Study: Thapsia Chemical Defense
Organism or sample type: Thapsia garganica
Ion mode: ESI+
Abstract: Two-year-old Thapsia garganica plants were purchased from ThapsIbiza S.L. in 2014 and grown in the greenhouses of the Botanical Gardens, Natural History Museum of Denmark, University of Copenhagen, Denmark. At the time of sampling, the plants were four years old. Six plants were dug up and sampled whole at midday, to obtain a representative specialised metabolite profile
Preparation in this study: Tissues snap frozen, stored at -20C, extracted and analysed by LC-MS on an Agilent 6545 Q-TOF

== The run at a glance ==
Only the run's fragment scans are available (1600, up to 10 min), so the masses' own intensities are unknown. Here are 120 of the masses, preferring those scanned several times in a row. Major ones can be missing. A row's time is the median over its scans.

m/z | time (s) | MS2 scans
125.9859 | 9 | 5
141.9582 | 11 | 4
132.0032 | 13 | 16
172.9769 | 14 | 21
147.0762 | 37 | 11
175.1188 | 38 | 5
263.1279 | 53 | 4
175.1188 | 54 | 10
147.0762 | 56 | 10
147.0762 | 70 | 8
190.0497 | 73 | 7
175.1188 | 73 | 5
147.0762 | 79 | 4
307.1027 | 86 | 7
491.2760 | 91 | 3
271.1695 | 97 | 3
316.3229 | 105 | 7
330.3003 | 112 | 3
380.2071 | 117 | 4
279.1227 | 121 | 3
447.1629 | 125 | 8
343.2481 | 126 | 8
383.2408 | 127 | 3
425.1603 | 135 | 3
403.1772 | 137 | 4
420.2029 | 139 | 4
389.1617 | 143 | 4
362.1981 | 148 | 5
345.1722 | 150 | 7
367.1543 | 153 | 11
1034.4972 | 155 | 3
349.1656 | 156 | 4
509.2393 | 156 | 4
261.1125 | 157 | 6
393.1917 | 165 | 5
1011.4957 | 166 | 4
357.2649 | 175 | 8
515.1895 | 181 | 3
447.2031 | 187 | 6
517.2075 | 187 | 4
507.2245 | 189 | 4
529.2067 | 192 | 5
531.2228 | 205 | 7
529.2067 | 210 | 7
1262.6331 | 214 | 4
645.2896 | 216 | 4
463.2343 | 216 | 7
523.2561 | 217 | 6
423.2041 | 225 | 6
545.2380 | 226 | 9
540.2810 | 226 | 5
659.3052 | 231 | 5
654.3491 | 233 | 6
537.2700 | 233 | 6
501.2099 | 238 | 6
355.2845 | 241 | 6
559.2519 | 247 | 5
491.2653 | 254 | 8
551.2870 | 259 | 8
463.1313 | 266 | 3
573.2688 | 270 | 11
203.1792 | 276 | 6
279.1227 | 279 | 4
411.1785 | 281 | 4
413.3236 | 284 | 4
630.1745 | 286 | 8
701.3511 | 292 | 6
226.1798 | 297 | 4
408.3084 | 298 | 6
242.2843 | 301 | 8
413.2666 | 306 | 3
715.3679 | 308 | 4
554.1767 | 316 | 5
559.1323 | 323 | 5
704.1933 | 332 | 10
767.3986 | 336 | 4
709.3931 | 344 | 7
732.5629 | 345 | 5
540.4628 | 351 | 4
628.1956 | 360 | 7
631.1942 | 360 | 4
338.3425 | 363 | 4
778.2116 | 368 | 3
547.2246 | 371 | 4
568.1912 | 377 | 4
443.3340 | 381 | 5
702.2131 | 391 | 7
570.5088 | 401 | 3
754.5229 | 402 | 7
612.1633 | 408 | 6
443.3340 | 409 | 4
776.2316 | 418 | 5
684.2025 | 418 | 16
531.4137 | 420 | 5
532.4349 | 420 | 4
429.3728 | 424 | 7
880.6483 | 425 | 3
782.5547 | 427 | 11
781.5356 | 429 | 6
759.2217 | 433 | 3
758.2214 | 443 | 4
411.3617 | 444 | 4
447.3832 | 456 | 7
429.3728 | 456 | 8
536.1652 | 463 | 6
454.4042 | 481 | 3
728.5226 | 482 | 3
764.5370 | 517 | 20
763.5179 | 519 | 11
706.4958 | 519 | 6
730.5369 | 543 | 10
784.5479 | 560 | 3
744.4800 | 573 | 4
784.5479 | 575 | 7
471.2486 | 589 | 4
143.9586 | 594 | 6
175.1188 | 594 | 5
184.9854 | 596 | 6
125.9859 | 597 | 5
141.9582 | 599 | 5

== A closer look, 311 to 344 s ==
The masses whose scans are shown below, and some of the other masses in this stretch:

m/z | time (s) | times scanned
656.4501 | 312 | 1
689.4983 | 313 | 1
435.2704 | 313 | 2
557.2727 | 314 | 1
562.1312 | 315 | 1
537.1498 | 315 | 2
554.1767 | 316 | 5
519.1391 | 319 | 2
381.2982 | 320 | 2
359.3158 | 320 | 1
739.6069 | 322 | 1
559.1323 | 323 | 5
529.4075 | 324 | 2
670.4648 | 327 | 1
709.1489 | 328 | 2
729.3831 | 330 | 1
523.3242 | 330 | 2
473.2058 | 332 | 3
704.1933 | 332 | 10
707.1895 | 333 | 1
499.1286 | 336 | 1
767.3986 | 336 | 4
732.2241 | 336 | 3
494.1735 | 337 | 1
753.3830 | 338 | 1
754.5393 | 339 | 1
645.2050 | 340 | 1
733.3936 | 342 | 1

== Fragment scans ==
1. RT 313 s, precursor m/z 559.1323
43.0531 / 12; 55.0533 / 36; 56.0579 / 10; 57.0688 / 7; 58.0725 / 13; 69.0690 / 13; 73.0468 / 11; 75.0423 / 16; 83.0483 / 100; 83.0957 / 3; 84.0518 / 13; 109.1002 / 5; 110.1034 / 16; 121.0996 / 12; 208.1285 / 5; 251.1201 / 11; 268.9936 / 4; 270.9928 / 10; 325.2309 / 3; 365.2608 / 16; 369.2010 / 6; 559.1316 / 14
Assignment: Small ions: 69.0690 C5H9+, 57.0688 C4H9+, 55.0533 C4H7+, 43.0531 C3H7+.

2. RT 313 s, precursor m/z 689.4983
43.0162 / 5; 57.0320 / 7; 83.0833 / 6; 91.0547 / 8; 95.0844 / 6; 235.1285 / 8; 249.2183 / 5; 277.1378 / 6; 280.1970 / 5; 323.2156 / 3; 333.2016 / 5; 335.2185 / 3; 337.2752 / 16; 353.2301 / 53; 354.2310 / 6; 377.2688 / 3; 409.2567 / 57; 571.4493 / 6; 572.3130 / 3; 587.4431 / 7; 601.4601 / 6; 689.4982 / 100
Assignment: Ion formula probably C39H70NaO8+.

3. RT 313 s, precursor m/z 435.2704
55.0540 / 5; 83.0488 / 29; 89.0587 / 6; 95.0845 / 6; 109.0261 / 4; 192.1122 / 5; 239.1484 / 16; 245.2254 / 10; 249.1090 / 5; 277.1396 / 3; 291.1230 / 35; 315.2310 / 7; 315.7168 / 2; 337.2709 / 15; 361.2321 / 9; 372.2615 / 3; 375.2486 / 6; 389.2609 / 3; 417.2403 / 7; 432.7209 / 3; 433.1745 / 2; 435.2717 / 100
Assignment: Neutral losses: C2H4O2 to 375.2486. C23H40NaO6+; most likely C23H40O6 as [M+Na]+. No structure assigned. This scan alone may not settle the call.

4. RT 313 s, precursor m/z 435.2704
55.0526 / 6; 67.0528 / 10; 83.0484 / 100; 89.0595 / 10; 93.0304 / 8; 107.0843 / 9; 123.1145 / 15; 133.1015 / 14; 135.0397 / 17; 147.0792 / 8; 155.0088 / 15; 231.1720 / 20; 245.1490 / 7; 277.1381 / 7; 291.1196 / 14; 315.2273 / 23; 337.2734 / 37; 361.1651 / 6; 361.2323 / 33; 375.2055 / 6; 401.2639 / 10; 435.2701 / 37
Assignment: C23H40NaO6+; most likely C23H40O6 as [M+Na]+. No structure assigned. This scan alone may not settle the call.

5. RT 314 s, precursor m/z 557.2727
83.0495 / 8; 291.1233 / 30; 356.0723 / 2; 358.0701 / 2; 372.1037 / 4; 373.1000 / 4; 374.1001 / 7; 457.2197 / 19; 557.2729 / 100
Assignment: Fragments: 291.1233 C16H19O5+, 83.0495 C5H7O+. C29H42NaO9+; most likely C29H42O9 as [M+Na]+. No structure assigned.

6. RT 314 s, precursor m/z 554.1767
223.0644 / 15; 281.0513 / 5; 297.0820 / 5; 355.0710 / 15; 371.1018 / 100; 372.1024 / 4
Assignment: Likely siloxane background ion.

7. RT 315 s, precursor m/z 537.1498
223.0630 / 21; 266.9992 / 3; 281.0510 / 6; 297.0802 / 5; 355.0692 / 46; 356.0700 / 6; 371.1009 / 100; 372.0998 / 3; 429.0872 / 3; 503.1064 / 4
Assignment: Likely siloxane background ion.

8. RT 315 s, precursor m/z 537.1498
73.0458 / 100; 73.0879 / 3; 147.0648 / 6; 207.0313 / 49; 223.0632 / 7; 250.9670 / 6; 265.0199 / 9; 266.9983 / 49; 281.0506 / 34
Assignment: Likely siloxane background ion.

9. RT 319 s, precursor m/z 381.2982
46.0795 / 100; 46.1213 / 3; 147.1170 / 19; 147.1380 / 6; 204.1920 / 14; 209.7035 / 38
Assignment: Composition C21H42NaO4+; not identified further. Another ion of the same compound would help confirm this. Much of the strong signal is not assigned to this ion.

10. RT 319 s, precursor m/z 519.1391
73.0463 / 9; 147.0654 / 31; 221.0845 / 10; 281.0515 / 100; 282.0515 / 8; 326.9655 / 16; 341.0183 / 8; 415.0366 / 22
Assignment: Likely siloxane background ion.

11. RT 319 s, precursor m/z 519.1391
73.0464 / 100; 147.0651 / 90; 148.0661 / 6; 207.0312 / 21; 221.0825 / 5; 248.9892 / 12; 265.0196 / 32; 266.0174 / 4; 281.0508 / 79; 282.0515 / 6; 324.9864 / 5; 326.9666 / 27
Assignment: Likely siloxane background ion.

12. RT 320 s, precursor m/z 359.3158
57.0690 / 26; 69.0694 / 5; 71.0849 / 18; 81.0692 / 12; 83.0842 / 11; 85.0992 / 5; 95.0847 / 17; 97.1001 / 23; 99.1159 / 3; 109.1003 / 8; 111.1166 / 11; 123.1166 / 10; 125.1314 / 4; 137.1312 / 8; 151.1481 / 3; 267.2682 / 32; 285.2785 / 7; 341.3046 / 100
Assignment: The precursor loses H2O (water) to 341.3046. C21H42O4, seen as [M+H]+: MG 18:0. Belongs to monoacylglycerol.

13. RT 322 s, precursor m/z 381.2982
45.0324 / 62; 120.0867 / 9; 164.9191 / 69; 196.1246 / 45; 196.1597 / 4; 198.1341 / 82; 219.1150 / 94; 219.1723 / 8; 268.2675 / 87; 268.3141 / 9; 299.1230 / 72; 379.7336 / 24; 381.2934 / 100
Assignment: Elutes with scan 12, and together they fit one molecule, C21H42O4, as [M+H]+ there and [M+Na]+ here. The ion is then C21H42NaO4+.

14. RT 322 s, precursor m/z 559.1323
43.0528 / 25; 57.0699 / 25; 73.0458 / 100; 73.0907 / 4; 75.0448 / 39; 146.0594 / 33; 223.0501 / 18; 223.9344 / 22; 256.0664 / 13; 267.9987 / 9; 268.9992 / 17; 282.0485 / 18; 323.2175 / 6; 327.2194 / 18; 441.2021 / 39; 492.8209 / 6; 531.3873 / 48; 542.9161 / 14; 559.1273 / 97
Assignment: Small ions: 75.0448 C3H7O2+, 57.0699 C4H9+.

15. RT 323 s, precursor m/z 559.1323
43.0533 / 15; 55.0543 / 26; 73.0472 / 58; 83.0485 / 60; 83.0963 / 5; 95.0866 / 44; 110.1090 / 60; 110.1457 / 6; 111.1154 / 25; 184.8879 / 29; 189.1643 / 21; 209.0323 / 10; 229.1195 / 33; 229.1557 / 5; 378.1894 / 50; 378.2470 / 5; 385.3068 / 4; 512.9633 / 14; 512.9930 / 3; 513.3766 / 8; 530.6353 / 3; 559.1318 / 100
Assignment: Small ions: 111.1154 C8H15+, 55.0543 C4H7+, 43.0533 C3H7+.

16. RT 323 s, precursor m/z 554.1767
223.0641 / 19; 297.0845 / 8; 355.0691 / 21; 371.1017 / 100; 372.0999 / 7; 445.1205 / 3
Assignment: Likely siloxane background ion.

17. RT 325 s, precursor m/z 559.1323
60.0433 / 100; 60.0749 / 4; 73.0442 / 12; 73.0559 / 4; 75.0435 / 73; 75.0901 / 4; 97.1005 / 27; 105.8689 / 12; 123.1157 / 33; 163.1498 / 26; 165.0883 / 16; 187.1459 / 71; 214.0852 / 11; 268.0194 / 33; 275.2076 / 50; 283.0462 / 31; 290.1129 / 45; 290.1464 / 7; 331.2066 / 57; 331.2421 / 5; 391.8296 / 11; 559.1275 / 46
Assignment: Small ions: 123.1157 C9H15+, 97.1005 C7H13+, 75.0435 C3H7O2+, 60.0433 C2H6NO+.

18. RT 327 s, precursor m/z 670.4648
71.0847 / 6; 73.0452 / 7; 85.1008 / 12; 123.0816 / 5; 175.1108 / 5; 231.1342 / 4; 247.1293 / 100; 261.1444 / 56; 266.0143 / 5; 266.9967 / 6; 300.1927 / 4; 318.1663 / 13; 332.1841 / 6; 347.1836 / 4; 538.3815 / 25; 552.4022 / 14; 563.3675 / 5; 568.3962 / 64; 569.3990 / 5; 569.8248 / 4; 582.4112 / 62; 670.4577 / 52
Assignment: Small ions: 85.1008 C6H13+, 71.0847 C5H11+.

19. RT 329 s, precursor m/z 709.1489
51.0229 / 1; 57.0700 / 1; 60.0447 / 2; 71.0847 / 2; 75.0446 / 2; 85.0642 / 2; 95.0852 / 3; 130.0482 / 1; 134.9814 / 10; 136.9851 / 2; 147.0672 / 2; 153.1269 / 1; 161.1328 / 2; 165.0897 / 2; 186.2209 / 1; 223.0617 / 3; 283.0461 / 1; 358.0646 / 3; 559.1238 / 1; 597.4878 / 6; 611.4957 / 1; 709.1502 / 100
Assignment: Small ions: 161.1328 C12H17+, 95.0852 C7H11+, 75.0446 C3H7O2+, 71.0847 C5H11+, 60.0447 C2H6NO+.

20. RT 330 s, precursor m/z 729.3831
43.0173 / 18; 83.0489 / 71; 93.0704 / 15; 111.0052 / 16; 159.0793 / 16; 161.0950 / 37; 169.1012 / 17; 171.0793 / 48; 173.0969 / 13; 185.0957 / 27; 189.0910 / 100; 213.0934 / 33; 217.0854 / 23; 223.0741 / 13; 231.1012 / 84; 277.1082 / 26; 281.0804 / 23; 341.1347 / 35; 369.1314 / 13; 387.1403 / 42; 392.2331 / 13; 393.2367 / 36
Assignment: Fragments: 387.1403 C21H23O7+, 231.1012 C14H15O3+, 189.0910 C12H13O2+, 171.0793 C12H11O+, 161.0950 C11H13O+, 83.0489 C5H7O+. Ion formula probably C40H57O12+.

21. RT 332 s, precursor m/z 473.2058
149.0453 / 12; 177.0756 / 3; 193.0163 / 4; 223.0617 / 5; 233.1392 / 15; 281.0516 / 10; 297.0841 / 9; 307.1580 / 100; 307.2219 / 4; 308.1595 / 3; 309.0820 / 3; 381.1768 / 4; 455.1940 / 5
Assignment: Tentative formulas, best first: C20H33N4O7S+ 0.13.

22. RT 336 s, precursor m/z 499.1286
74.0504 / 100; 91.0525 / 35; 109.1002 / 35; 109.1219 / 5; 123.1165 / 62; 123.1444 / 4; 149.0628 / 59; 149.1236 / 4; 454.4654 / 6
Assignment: Small ions: 123.1165 C9H15+, 109.1002 C8H13+.

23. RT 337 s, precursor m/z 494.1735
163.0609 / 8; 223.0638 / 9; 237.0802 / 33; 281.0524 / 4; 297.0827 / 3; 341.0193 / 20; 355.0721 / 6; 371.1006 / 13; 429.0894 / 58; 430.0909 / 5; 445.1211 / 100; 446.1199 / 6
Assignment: Likely siloxane background ion. This scan alone may not settle the call.

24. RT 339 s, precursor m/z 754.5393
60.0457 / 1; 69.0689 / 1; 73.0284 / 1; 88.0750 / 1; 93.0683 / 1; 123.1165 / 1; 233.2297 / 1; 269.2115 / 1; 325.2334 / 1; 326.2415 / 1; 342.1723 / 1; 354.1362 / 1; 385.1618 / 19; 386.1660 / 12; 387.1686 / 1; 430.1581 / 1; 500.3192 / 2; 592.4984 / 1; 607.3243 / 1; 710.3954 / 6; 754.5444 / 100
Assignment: Likely the lipid HexCer 34:1;O4 (C40H77NO10, [M+Na]+). Another ion of the same compound would help confirm this.

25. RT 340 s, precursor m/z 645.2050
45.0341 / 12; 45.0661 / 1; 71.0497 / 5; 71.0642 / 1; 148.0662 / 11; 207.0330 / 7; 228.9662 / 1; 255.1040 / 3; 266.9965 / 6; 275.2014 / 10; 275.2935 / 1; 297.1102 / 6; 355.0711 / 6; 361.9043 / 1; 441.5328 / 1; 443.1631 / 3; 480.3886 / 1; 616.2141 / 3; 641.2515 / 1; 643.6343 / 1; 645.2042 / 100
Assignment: Small ions: 71.0497 C4H7O+, 45.0341 C2H5O+.

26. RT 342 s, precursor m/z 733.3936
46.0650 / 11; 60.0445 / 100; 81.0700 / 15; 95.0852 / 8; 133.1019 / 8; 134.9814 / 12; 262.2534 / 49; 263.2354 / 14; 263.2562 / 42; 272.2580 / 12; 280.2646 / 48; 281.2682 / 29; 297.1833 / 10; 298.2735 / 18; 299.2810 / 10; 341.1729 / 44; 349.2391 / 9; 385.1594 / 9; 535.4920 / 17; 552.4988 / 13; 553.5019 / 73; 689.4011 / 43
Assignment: Neutral losses: CO2 to 689.4011. Small ions: 95.0852 C7H11+, 81.0700 C6H9+, 60.0445 C2H6NO+, 46.0650 C2H8N+.

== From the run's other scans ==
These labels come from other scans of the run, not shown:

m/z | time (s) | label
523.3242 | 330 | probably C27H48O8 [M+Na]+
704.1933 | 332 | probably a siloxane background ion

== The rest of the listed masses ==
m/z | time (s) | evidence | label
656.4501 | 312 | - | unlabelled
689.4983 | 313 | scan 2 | tentatively C39H70NaO8+
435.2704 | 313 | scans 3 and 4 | probably C23H40O6 [M+Na]+
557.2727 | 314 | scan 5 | probably C29H42O9 [M+Na]+
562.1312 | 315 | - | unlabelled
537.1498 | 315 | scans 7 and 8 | probably a siloxane background ion
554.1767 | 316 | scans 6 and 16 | probably a siloxane background ion
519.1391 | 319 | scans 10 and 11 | probably a siloxane background ion
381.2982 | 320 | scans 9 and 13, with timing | probably [M+Na]+ of the molecule that gives 359.3158 (putatively MG 18:0)
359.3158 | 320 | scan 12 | putatively MG 18:0, C21H42O4 [M+H]+
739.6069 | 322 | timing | probably [2M+Na]+ of the molecule that gives 359.3158 (putatively MG 18:0)
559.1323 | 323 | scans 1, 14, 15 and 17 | unlabelled
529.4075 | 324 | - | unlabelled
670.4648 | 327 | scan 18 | unlabelled
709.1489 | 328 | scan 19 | unlabelled
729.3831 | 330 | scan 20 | tentatively C40H57O12+
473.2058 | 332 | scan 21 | unlabelled
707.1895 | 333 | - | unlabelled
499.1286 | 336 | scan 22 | unlabelled
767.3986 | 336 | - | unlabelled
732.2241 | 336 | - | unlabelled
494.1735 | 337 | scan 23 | probably a siloxane background ion
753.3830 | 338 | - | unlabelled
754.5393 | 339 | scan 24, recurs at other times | likely HexCer 34:1;O4, C40H77NO10 [M+Na]+ (perhaps background, or a peak's tail)
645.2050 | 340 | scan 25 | unlabelled
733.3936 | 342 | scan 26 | unlabelled

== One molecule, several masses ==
- At 320 s, 3 masses probably come from one molecule, putatively MG 18:0 (C21H42O4): 359.3158 [M+H]+, 381.2982 [M+Na]+ and 739.6069 [2M+Na]+.